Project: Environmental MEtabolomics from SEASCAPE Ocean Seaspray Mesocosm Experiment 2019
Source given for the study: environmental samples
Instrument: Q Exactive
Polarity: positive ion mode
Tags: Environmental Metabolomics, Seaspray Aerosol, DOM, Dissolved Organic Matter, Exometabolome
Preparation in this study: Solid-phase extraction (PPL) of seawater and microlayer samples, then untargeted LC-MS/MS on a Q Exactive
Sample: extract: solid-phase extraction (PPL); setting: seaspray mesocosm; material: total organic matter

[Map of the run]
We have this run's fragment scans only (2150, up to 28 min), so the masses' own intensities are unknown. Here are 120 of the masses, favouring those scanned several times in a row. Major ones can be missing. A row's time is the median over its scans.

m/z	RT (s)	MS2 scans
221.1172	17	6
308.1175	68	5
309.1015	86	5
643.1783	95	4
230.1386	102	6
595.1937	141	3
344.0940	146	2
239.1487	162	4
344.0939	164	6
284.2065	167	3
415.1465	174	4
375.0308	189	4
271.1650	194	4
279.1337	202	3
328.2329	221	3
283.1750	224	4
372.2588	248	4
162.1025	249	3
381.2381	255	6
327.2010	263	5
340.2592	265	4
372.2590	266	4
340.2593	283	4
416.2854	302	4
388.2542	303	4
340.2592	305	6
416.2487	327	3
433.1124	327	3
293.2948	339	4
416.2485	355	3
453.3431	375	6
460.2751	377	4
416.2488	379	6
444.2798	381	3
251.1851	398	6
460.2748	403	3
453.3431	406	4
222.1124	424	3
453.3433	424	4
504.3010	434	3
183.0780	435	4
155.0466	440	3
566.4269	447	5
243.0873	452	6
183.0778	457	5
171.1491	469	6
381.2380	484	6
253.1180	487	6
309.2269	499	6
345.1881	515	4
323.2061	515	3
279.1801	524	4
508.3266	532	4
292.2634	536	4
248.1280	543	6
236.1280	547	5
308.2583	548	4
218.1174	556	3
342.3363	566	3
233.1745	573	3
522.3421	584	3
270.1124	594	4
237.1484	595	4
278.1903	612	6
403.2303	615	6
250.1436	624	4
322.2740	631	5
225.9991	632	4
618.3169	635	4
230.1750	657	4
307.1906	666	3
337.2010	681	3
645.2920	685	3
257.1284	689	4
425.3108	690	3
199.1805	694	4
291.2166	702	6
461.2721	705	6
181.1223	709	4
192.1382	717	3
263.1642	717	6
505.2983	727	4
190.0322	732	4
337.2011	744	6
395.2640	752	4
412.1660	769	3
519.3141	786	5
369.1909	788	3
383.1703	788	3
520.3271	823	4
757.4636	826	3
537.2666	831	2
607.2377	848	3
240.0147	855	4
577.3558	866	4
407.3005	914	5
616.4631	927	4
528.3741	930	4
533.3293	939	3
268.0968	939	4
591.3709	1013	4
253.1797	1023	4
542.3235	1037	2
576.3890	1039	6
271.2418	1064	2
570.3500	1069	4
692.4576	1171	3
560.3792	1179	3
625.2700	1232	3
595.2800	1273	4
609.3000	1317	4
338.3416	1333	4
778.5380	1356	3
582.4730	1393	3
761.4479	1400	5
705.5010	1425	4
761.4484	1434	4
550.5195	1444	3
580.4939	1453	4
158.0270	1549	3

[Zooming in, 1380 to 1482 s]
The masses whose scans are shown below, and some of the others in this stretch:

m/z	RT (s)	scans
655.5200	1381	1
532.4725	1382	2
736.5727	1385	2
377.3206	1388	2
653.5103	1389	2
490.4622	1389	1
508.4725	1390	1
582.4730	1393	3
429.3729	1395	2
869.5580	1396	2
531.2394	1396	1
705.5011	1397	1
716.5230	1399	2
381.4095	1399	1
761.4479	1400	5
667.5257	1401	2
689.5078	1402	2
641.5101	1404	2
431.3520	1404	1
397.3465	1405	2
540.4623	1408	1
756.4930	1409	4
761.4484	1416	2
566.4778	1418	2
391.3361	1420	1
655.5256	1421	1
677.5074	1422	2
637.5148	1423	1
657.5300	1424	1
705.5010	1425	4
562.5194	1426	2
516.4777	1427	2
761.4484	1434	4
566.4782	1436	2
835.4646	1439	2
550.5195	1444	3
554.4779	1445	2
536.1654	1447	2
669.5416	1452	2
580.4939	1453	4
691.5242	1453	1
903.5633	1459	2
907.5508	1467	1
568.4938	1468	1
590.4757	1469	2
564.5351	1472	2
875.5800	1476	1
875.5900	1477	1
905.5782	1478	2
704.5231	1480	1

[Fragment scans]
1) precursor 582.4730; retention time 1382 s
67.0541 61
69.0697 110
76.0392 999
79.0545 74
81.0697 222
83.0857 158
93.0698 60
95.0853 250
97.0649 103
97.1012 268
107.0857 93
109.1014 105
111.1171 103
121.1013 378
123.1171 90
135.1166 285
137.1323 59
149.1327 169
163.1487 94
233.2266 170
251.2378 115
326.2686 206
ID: The ion is C34H64NO6+. Likely class: Carboxylic acids and derivatives.
Annotated peaks: m/z 67.0541 C5H7+ | m/z 69.0697 C5H9+ | m/z 76.0392 C2H6NO2+ | m/z 79.0545 C6H7+ | m/z 81.0697 C6H9+ | m/z 83.0857 C6H11+ | m/z 93.0698 C7H9+ | m/z 95.0853 C7H11+ | m/z 97.0649 C6H9O+ | m/z 97.1012 C7H13+ | m/z 107.0857 C8H11+ | m/z 109.1014 C8H13+ | m/z 111.1171 C8H15+ | m/z 121.1013 C9H13+ | m/z 123.1171 C9H15+ | m/z 135.1166 C10H15+ | m/z 137.1323 C10H17+ | m/z 149.1327 C11H17+ | m/z 163.1487 C12H19+ | m/z 233.2266 C17H29+ | m/z 251.2378 C17H31O+ | m/z 326.2686 C19H36NO3+

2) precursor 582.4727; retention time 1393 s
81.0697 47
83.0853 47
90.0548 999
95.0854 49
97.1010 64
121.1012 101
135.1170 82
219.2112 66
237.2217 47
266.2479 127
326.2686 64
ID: The ion is C34H64NO6+. Likely class: Carboxylic acids and derivatives.
Annotated peaks: m/z 81.0697 C6H9+ | m/z 83.0853 C6H11+ | m/z 90.0548 C3H8NO2+ | m/z 95.0854 C7H11+ | m/z 97.1010 C7H13+ | m/z 121.1012 C9H13+ | m/z 135.1170 C10H15+ | m/z 219.2112 C16H27+ | m/z 237.2217 C16H29O+ | m/z 266.2479 C17H32NO+ | m/z 326.2686 C19H36NO3+

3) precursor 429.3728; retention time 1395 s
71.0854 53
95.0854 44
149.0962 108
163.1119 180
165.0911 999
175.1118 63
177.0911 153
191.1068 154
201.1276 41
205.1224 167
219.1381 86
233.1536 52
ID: The ion is C29H49O2+. Likely class: Prenol lipids.
Annotated peaks: m/z 71.0854 C5H11+ | m/z 95.0854 C7H11+ | m/z 149.0962 C10H13O+ | m/z 163.1119 C11H15O+ | m/z 165.0911 C10H13O2+ | m/z 175.1118 C12H15O+ | m/z 177.0911 C11H13O2+ | m/z 191.1068 C12H15O2+ | m/z 201.1276 C14H17O+ | m/z 205.1224 C13H17O2+ | m/z 219.1381 C14H19O2+ | m/z 233.1536 C15H21O2+

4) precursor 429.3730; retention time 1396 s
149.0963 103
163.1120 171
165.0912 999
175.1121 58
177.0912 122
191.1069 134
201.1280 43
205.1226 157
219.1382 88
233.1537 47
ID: The ion is C29H49O2+. Likely class: Prenol lipids.
Annotated peaks: m/z 149.0963 C10H13O+ | m/z 163.1120 C11H15O+ | m/z 165.0912 C10H13O2+ | m/z 175.1121 C12H15O+ | m/z 177.0912 C11H13O2+ | m/z 191.1069 C12H15O2+ | m/z 201.1280 C14H17O+ | m/z 205.1226 C13H17O2+ | m/z 219.1382 C14H19O2+ | m/z 233.1537 C15H21O2+

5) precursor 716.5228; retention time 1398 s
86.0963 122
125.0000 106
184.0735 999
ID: The ion is C39H75NO8P+. Likely class: Glycerophospholipids.
Annotated peaks: m/z 86.0963 C5H12N+ | m/z 125.0000 C2H6O4P+ | m/z 184.0735 C5H15NO4P+

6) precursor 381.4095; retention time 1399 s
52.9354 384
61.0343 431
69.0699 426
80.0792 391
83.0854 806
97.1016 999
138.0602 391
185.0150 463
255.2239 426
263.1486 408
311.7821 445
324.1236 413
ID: Tentative composition C26H53O+. A better scan would help confirm this.

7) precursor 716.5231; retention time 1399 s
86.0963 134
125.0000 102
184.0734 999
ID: The ion is C39H75NO8P+. Likely class: Glycerophospholipids.
Annotated peaks: m/z 86.0963 C5H12N+ | m/z 125.0000 C2H6O4P+ | m/z 184.0734 C5H15NO4P+

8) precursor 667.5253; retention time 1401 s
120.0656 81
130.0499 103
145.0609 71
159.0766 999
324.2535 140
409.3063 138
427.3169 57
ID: C38H71N2O7+; most likely C38H70N2O7 as [M+H]+. No structure assigned. Likely class: Carboxylic acids and derivatives.
Annotated peaks: m/z 120.0656 C4H10NO3+ | m/z 130.0499 C5H8NO3+ | m/z 145.0609 C5H9N2O3+ | m/z 159.0766 C6H11N2O3+ | m/z 324.2535 C19H34NO3+ | m/z 409.3063 C23H41N2O4+ | m/z 427.3169 C23H43N2O5+
Possible structures for C38H70N2O7 [M+H]+ (probability): COC(=O)C(CO)NC(=O)CNC(=O)CC(CCCCCCCCCCCC(C)C)OC(=O)CCC=CCCCCCCCC(C)C (0.30) | CC(C)CCCCCCCC=CCCC(=O)OC(CCCCCCCCCCCC(C)C)CC(=O)NCC(=O)NC(C(=O)O)C(C)O (in silico) (0.04) | none of these (0.66)

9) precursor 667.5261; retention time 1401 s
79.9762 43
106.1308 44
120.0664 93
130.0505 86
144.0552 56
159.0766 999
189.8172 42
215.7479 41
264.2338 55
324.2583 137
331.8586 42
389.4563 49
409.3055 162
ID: C38H71N2O7+; most likely C38H70N2O7 as [M+H]+. No structure assigned. Another ion of the same compound would help confirm this.
Annotated peaks: m/z 120.0664 C4H10NO3+ | m/z 130.0505 C5H8NO3+ | m/z 159.0766 C6H11N2O3+ | m/z 409.3055 C23H41N2O4+

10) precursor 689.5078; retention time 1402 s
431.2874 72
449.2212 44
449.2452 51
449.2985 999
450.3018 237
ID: Comes out with scan 8, and the two masses fit one molecule, C38H70N2O7, as [M+H]+ there and [M+Na]+ here. So this ion is probably C38H70N2NaO7+.
Annotated peaks: m/z 431.2874 C23H40N2NaO4+ | m/z 449.2985 C23H42N2NaO5+

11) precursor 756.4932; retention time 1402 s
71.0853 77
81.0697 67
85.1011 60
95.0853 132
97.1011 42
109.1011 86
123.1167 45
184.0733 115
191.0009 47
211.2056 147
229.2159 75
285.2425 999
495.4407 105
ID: Fragments are those of a sulfoquinovosyldiacylglycerol. Mass fits SQDG 14:0_14:0, C37H70O12S, as [M+NH4]+. The spectrum gives chain length, not branching or attachment site.
Annotated peaks: m/z 71.0853 C5H11+ | m/z 81.0697 C6H9+ | m/z 85.1011 C6H13+ | m/z 95.0853 C7H11+ | m/z 97.1011 C7H13+ | m/z 109.1011 C8H13+ | m/z 123.1167 C9H15+ | m/z 191.0009 C6H7O5S+ | m/z 211.2056 C14H27O+ | m/z 229.2159 C14H29O2+ | m/z 285.2425 C17H33O3+ | m/z 495.4407 C31H59O4+

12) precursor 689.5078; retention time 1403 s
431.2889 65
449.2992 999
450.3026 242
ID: Comes out with scan 8, and the two masses fit one molecule, C38H70N2O7, as [M+H]+ there and [M+Na]+ here. So this ion is probably C38H70N2NaO7+.
Annotated peaks: m/z 431.2889 C23H40N2NaO4+ | m/z 449.2992 C23H42N2NaO5+

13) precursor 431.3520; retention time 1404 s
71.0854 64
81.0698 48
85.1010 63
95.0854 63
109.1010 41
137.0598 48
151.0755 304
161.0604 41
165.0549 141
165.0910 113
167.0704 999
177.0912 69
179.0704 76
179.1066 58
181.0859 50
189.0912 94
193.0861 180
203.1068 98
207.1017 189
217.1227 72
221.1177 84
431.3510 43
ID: The ion is C28H47O3+. Likely class: Prenol lipids.
Annotated peaks: m/z 71.0854 C5H11+ | m/z 81.0698 C6H9+ | m/z 85.1010 C6H13+ | m/z 95.0854 C7H11+ | m/z 109.1010 C8H13+ | m/z 137.0598 C8H9O2+ | m/z 151.0755 C9H11O2+ | m/z 161.0604 C10H9O2+ | m/z 165.0549 C9H9O3+ | m/z 165.0910 C10H13O2+ | m/z 167.0704 C9H11O3+ | m/z 177.0912 C11H13O2+ | m/z 179.0704 C10H11O3+ | m/z 179.1066 C11H15O2+ | m/z 181.0859 C10H13O3+ | m/z 189.0912 C12H13O2+ | m/z 193.0861 C11H13O3+ | m/z 203.1068 C13H15O2+ | m/z 207.1017 C12H15O3+ | m/z 217.1227 C14H17O2+ | m/z 221.1177 C13H17O3+ | m/z 431.3510 C28H47O3+ (precursor)

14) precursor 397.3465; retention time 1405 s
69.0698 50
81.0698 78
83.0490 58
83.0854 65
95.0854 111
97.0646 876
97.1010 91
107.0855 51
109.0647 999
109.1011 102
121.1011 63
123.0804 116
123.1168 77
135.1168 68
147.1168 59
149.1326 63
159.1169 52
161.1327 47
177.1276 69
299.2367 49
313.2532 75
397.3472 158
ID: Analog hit: Brassicasterol | CC(C)C(C)C=CC(C)C1CCC2C3CC=C4CC(O)CCC4(C)C3CCC12C | [M+H]+ | delta -2.0157 | -H2. Likely C28H44O, observed as [M+H]+. Probably two fewer hydrogens (one more ring or double bond); the site is not known. Treat the relationship as a lead only.
Annotated peaks: m/z 69.0698 C5H9+ | m/z 81.0698 C6H9+ | m/z 83.0490 C5H7O+ | m/z 83.0854 C6H11+ | m/z 95.0854 C7H11+ | m/z 97.0646 C6H9O+ | m/z 97.1010 C7H13+ | m/z 107.0855 C8H11+ | m/z 109.0647 C7H9O+ | m/z 121.1011 C9H13+ | m/z 123.0804 C8H11O+ | m/z 123.1168 C9H15+ | m/z 135.1168 C10H15+ | m/z 147.1168 C11H15+ | m/z 149.1326 C11H17+ | m/z 159.1169 C12H15+ | m/z 161.1327 C12H17+ | m/z 177.1276 C12H17O+ | m/z 397.3472 C28H45O+ (precursor)

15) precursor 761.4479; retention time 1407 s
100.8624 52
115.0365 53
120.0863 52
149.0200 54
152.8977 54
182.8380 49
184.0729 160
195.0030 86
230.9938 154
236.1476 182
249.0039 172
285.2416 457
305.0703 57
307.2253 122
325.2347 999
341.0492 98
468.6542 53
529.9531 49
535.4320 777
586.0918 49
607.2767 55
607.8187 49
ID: Tentatively the lipid SQDG 28:0 (C37H70O12S, [M+Na]+).
Annotated peaks: m/z 115.0365 C3H8NaO3+ | m/z 149.0200 C6H6NaO3+ | m/z 230.9938 C6H8NaO6S+ | m/z 249.0039 C6H10NaO7S+ | m/z 285.2416 C17H33O3+ | m/z 305.0703 C8H17O12+ | m/z 307.2253 C17H32NaO3+ | m/z 325.2347 C17H34NaO4+ | m/z 607.2767 C26H48NaO12S+

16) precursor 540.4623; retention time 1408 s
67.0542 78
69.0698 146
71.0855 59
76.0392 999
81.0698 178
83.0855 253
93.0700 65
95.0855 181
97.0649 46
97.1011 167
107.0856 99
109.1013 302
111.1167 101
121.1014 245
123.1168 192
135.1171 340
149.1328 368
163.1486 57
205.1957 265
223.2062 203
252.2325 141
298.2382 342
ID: The ion is C32H62NO5+. Likely class: Carboxylic acids and derivatives.
Annotated peaks: m/z 67.0542 C5H7+ | m/z 69.0698 C5H9+ | m/z 71.0855 C5H11+ | m/z 76.0392 C2H6NO2+ | m/z 81.0698 C6H9+ | m/z 83.0855 C6H11+ | m/z 93.0700 C7H9+ | m/z 95.0855 C7H11+ | m/z 97.0649 C6H9O+ | m/z 97.1011 C7H13+ | m/z 107.0856 C8H11+ | m/z 109.1013 C8H13+ | m/z 111.1167 C8H15+ | m/z 121.1014 C9H13+ | m/z 123.1168 C9H15+ | m/z 135.1171 C10H15+ | m/z 149.1328 C11H17+ | m/z 163.1486 C12H19+ | m/z 205.1957 C15H25+ | m/z 223.2062 C15H27O+ | m/z 252.2325 C16H30NO+ | m/z 298.2382 C17H32NO3+

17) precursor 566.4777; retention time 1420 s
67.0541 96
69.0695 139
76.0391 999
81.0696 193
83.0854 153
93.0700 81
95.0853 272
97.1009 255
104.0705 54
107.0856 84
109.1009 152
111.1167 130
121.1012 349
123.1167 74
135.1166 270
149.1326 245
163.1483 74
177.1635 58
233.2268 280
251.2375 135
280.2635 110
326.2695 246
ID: The ion is C34H64NO5+. Likely class: Carboxylic acids and derivatives.
Annotated peaks: m/z 67.0541 C5H7+ | m/z 69.0695 C5H9+ | m/z 76.0391 C2H6NO2+ | m/z 81.0696 C6H9+ | m/z 83.0854 C6H11+ | m/z 93.0700 C7H9+ | m/z 95.0853 C7H11+ | m/z 97.1009 C7H13+ | m/z 104.0705 C4H10NO2+ | m/z 107.0856 C8H11+ | m/z 109.1009 C8H13+ | m/z 111.1167 C8H15+ | m/z 121.1012 C9H13+ | m/z 123.1167 C9H15+ | m/z 135.1166 C10H15+ | m/z 149.1326 C11H17+ | m/z 163.1483 C12H19+ | m/z 177.1635 C13H21+ | m/z 233.2268 C17H29+ | m/z 251.2375 C17H31O+ | m/z 280.2635 C18H34NO+ | m/z 326.2695 C19H36NO3+

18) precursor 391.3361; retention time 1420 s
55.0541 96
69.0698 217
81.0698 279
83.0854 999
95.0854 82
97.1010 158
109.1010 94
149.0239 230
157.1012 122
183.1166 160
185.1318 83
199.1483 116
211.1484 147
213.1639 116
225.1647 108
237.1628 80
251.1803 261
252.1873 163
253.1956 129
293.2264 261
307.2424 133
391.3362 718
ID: The ion is C29H43+. Likely class: Steroids and steroid derivatives.
Annotated peaks: m/z 55.0541 C4H7+ | m/z 69.0698 C5H9+ | m/z 81.0698 C6H9+ | m/z 83.0854 C6H11+ | m/z 95.0854 C7H11+ | m/z 97.1010 C7H13+ | m/z 109.1010 C8H13+ | m/z 157.1012 C12H13+ | m/z 183.1166 C14H15+ | m/z 185.1318 C14H17+ | m/z 199.1483 C15H19+ | m/z 211.1484 C16H19+ | m/z 213.1639 C16H21+ | m/z 237.1628 C18H21+ | m/z 251.1803 C19H23+ | m/z 252.1873 C19H24+• | m/z 253.1956 C19H25+ | m/z 293.2264 C22H29+ loss of C7H14 | m/z 307.2424 C23H31+ loss of C6H12 | m/z 391.3362 C29H43+ (precursor)
Possible structures for C29H46O2 [M+H-2H2O]+ (probability): CCC(C=CC(C)C1CC=C2C3=C(CCC21C)C1(C)CCC(O)CC1(O)CC3)C(C)C (0.10) | none of these (0.90)

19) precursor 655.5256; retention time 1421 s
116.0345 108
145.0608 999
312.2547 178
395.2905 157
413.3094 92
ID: C37H71N2O7+; most likely C37H70N2O7 as [M+H]+. No structure assigned. Likely class: Carboxylic acids and derivatives.
Annotated peaks: m/z 116.0345 C4H6NO3+ | m/z 145.0608 C5H9N2O3+ | m/z 395.2905 C22H39N2O4+
Possible structures for C37H70N2O7 [M+H]+ (probability): CC(C)CCCCCCCCCCCC(=O)OC(CCCCCCCCCCCC(C)C)CC(=O)NCC(=O)NC(CO)C(=O)O (0.49) | NAGlySer 15:0/17:0, CCCCCCCCCCCCCCC(=O)OC(CCCCCCCC)CCCCCCCC(=O)NCC(=O)NC(CO)C(=O)O (0.08) | none of these (0.43)

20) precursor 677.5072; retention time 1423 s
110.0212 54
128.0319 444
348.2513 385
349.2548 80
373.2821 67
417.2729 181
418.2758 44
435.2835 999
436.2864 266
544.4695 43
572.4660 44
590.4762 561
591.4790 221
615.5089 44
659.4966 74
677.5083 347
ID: Comes out with scan 19, and the two masses fit one molecule, C37H70N2O7, as [M+H]+ there and [M+Na]+ here. The ion is then C37H70N2NaO7+.
Annotated peaks: m/z 110.0212 C3H5NNaO2+ | m/z 128.0319 C3H7NNaO3+ | m/z 348.2513 C19H35NNaO3+ | m/z 373.2821 C21H38N2NaO2+ | m/z 417.2729 C22H38N2NaO4+ | m/z 435.2835 C22H40N2NaO5+ | m/z 544.4695 C33H63NNaO3+ | m/z 615.5089 C36H68N2NaO4+ loss of CH2O3 | m/z 659.4966 C37H68N2NaO6+ loss of H2O | m/z 677.5083 C37H70N2NaO7+ (precursor)
Possible structures for C37H70N2O7 [M+Na]+ (probability): CC(C)CCCCCCCCCCCC(=O)OC(CCCCCCCCCCCC(C)C)CC(=O)NCC(=O)NC(CO)C(=O)O (0.48) | NAGlySer 15:0/17:0, CCCCCCCCCCCCCCC(=O)OC(CCCCCCCC)CCCCCCCC(=O)NCC(=O)NC(CO)C(=O)O (0.07) | CCCC(C)CCCCCCCCCC(CC(=O)NCC(=O)NC(CO)C(=O)O)OC(=O)CCCCCCCCCCCC(C)C (0.05) | none of these (0.40)

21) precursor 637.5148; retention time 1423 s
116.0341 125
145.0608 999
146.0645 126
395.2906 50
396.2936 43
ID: The ion is C37H69N2O6+. Another ion of the same compound would help confirm this.
Annotated peaks: m/z 116.0341 C4H6NO3+ | m/z 145.0608 C5H9N2O3+ | m/z 395.2906 C22H39N2O4+

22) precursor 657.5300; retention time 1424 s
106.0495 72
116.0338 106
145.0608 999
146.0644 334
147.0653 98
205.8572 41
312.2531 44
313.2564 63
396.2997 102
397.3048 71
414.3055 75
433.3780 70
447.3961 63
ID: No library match. No formula scored well. By mass alone: 145.0608 C5H9N2O3+, 116.0338 C4H6NO3+, 106.0495 C3H8NO3+.

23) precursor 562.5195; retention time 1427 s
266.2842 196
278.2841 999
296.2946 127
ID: C36H68NO3+; most likely C36H67NO3 as [M+H]+. No structure assigned. Likely class: Fatty Acyls.
Annotated peaks: m/z 266.2842 C18H36N+ | m/z 278.2841 C19H36N+ | m/z 296.2946 C19H38NO+

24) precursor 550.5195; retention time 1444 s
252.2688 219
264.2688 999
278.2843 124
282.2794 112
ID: ceramide; Cer 18:1;O2/17:1; C35H67NO3; [M+H]+. Double-bond positions are not determined.
Annotated peaks: m/z 252.2688 C17H34N+ | m/z 264.2688 C18H34N+ | m/z 278.2843 C19H36N+ | m/z 282.2794 C18H36NO+

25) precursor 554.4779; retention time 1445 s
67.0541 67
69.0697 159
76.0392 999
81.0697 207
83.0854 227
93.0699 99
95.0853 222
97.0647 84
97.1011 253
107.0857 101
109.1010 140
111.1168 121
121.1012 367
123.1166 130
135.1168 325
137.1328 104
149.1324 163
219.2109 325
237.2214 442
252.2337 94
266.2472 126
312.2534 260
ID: The ion is C33H64NO5+. Likely class: Carboxylic acids and derivatives.
Annotated peaks: m/z 67.0541 C5H7+ | m/z 69.0697 C5H9+ | m/z 76.0392 C2H6NO2+ | m/z 81.0697 C6H9+ | m/z 83.0854 C6H11+ | m/z 93.0699 C7H9+ | m/z 95.0853 C7H11+ | m/z 97.0647 C6H9O+ | m/z 97.1011 C7H13+ | m/z 107.0857 C8H11+ | m/z 109.1010 C8H13+ | m/z 111.1168 C8H15+ | m/z 121.1012 C9H13+ | m/z 123.1166 C9H15+ | m/z 135.1168 C10H15+ | m/z 137.1328 C10H17+ | m/z 149.1324 C11H17+ | m/z 219.2109 C16H27+ | m/z 237.2214 C16H29O+ | m/z 266.2472 C17H32NO+ | m/z 312.2534 C18H34NO3+

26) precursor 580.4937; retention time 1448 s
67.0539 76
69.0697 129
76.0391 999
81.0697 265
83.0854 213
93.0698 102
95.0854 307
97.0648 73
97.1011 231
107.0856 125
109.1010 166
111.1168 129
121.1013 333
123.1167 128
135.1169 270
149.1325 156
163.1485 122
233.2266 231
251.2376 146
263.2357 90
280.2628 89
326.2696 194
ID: The ion is C35H66NO5+. Likely class: Carboxylic acids and derivatives.
Annotated peaks: m/z 67.0539 C5H7+ | m/z 69.0697 C5H9+ | m/z 76.0391 C2H6NO2+ | m/z 81.0697 C6H9+ | m/z 83.0854 C6H11+ | m/z 93.0698 C7H9+ | m/z 95.0854 C7H11+ | m/z 97.0648 C6H9O+ | m/z 97.1011 C7H13+ | m/z 107.0856 C8H11+ | m/z 109.1010 C8H13+ | m/z 111.1168 C8H15+ | m/z 121.1013 C9H13+ | m/z 123.1167 C9H15+ | m/z 135.1169 C10H15+ | m/z 149.1325 C11H17+ | m/z 163.1485 C12H19+ | m/z 233.2266 C17H29+ | m/z 251.2376 C17H31O+ | m/z 280.2628 C18H34NO+ | m/z 326.2696 C19H36NO3+

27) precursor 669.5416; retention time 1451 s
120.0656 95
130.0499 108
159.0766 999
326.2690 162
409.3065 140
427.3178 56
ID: C38H73N2O7+; most likely C38H72N2O7 as [M+H]+. No structure assigned. Likely class: Carboxylic acids and derivatives.
Annotated peaks: m/z 120.0656 C4H10NO3+ | m/z 130.0499 C5H8NO3+ | m/z 159.0766 C6H11N2O3+ | m/z 326.2690 C19H36NO3+ | m/z 409.3065 C23H41N2O4+ | m/z 427.3178 C23H43N2O5+

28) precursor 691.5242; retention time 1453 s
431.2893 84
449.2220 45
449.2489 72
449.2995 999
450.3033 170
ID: Elutes with scan 27, and the two masses fit one molecule, C38H72N2O7, as [M+H]+ there and [M+Na]+ here. So this ion is probably C38H72N2NaO7+.
Annotated peaks: m/z 431.2893 C23H40N2NaO4+ | m/z 449.2995 C23H42N2NaO5+
Possible structures for C38H72N2O7 [M+Na]+ (probability): CC(C)CCCCCCCCCCCC(=O)OC(CCCCCCCCCCCC(C)C)CC(=O)NCCC(=O)NC(CO)C(=O)O (0.10) | COC(=O)C(CO)NC(=O)CNC(=O)CC(CCCCCCCCCCCC(C)C)OC(=O)CCCCCCCCCCCC(C)C (in silico) (0.10) | CC(C)CCCCCCCCCCCC(=O)OC(CCCCCCCCCCCC(C)C)CC(=O)NCC(=O)NC(C(=O)O)C(C)O (0.04) | CC(C)CCCCCCCCCCCCC(CC(=O)NCC(=O)NC(CO)C(=O)O)OC(=O)CCCCCCCCCCCC(C)C (in silico) (0.03) | none of these (0.73)

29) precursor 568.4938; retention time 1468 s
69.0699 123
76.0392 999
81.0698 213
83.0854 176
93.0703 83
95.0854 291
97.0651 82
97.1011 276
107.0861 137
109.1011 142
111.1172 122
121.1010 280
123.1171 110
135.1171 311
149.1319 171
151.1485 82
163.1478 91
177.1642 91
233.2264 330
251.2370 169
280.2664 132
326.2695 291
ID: The ion is C34H66NO5+. Likely class: Carboxylic acids and derivatives.
Annotated peaks: m/z 69.0699 C5H9+ | m/z 76.0392 C2H6NO2+ | m/z 81.0698 C6H9+ | m/z 83.0854 C6H11+ | m/z 93.0703 C7H9+ | m/z 95.0854 C7H11+ | m/z 97.0651 C6H9O+ | m/z 97.1011 C7H13+ | m/z 107.0861 C8H11+ | m/z 109.1011 C8H13+ | m/z 111.1172 C8H15+ | m/z 121.1010 C9H13+ | m/z 123.1171 C9H15+ | m/z 135.1171 C10H15+ | m/z 149.1319 C11H17+ | m/z 151.1485 C11H19+ | m/z 163.1478 C12H19+ | m/z 177.1642 C13H21+ | m/z 233.2264 C17H29+ | m/z 251.2370 C17H31O+ | m/z 326.2695 C19H36NO3+

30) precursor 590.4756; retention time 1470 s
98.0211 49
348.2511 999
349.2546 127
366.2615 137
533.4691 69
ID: C34H65NNaO5+; most likely C34H65NO5 as [M+Na]+. No structure assigned. Likely class: Carboxylic acids and derivatives. Another ion of the same compound would help confirm this.
Annotated peaks: m/z 98.0211 C2H5NNaO2+ | m/z 348.2511 C19H35NNaO3+ | m/z 366.2615 C19H37NNaO4+

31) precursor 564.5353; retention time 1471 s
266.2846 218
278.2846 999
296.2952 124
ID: C36H70NO3+; most likely C36H69NO3 as [M+H]+. No structure assigned. Likely class: Sphingolipids.
Annotated peaks: m/z 266.2846 C18H36N+ | m/z 278.2846 C19H36N+ | m/z 296.2952 C19H38NO+

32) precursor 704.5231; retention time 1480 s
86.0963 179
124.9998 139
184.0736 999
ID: Level 3: PC 30:1 | C38H74NO8P | [M+H]+.
Annotated peaks: m/z 86.0963 C5H12N+ | m/z 124.9998 C2H6O4P+ | m/z 184.0736 C5H15NO4P+

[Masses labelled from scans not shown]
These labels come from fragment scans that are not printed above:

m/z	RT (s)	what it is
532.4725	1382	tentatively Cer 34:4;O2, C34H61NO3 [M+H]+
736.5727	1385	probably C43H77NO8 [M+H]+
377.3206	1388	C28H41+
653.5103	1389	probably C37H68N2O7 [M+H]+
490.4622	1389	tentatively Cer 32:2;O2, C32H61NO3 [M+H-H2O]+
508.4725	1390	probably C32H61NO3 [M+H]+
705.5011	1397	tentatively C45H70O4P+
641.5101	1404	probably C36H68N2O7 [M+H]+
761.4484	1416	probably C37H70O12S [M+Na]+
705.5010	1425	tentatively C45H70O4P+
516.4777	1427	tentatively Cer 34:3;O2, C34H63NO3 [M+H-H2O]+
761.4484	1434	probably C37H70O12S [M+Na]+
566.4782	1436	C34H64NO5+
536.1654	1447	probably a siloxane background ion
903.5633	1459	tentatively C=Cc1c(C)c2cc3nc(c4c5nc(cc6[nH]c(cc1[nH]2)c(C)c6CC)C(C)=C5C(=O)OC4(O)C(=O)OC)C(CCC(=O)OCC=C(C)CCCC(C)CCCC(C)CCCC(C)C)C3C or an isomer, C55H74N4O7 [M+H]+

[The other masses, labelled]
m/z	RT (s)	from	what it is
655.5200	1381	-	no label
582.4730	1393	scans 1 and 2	C34H64NO6+
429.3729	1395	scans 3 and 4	C29H49O2+
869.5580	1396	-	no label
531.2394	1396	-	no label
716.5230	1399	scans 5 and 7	C39H75NO8P+
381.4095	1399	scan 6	tentatively C26H53O+
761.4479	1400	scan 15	tentatively SQDG 28:0, C37H70O12S [M+Na]+
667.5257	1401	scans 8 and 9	probably C38H70N2O7 [M+H]+
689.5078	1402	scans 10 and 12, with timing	probably [M+Na]+ of the molecule that gives 667.5257 (C38H70N2O7)
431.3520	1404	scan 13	C28H47O3+
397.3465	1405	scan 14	probably C28H44O [M+H]+
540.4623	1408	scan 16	C32H62NO5+
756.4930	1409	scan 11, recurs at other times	SQDG 14:0_14:0, C37H70O12S [M+NH4]+ (perhaps background, or a peak's tail)
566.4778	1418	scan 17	C34H64NO5+
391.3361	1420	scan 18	C29H43+
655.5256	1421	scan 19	probably C37H70N2O7 [M+H]+
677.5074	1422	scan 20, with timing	probably [M+Na]+ of the molecule that gives 655.5256 (C37H70N2O7)
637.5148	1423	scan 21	probably C37H69N2O6+
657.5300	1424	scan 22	no label
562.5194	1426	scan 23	probably C36H67NO3 [M+H]+
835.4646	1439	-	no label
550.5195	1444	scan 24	Cer 18:1;O2/17:1, C35H67NO3 [M+H]+
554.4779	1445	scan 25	C33H64NO5+
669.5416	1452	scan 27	probably C38H72N2O7 [M+H]+
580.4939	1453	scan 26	C35H66NO5+
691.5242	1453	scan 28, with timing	probably [M+Na]+ of the molecule that gives 669.5416 (C38H72N2O7)
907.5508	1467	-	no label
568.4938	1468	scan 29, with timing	probably [M+H]+ of the molecule that gives 590.4757 (C34H65NO5)
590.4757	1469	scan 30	probably C34H65NO5 [M+Na]+
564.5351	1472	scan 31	probably C36H69NO3 [M+H]+
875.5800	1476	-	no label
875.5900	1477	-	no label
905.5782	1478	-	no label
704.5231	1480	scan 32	PC 30:1, C38H74NO8P [M+H]+

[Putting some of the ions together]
- At 1401 s, 2 masses probably come from one molecule, C38H70N2O7: 667.5257 [M+H]+ and 689.5078 [M+Na]+.
- At 1421 s, 2 masses probably come from one molecule, C37H70N2O7: 655.5256 [M+H]+ and 677.5074 [M+Na]+.
- At 1452 s, 2 masses probably come from one molecule, C38H72N2O7: 669.5416 [M+H]+ and 691.5242 [M+Na]+.
- At 1469 s, 2 masses probably come from one molecule, C34H65NO5: 590.4757 [M+Na]+ and 568.4938 [M+H]+.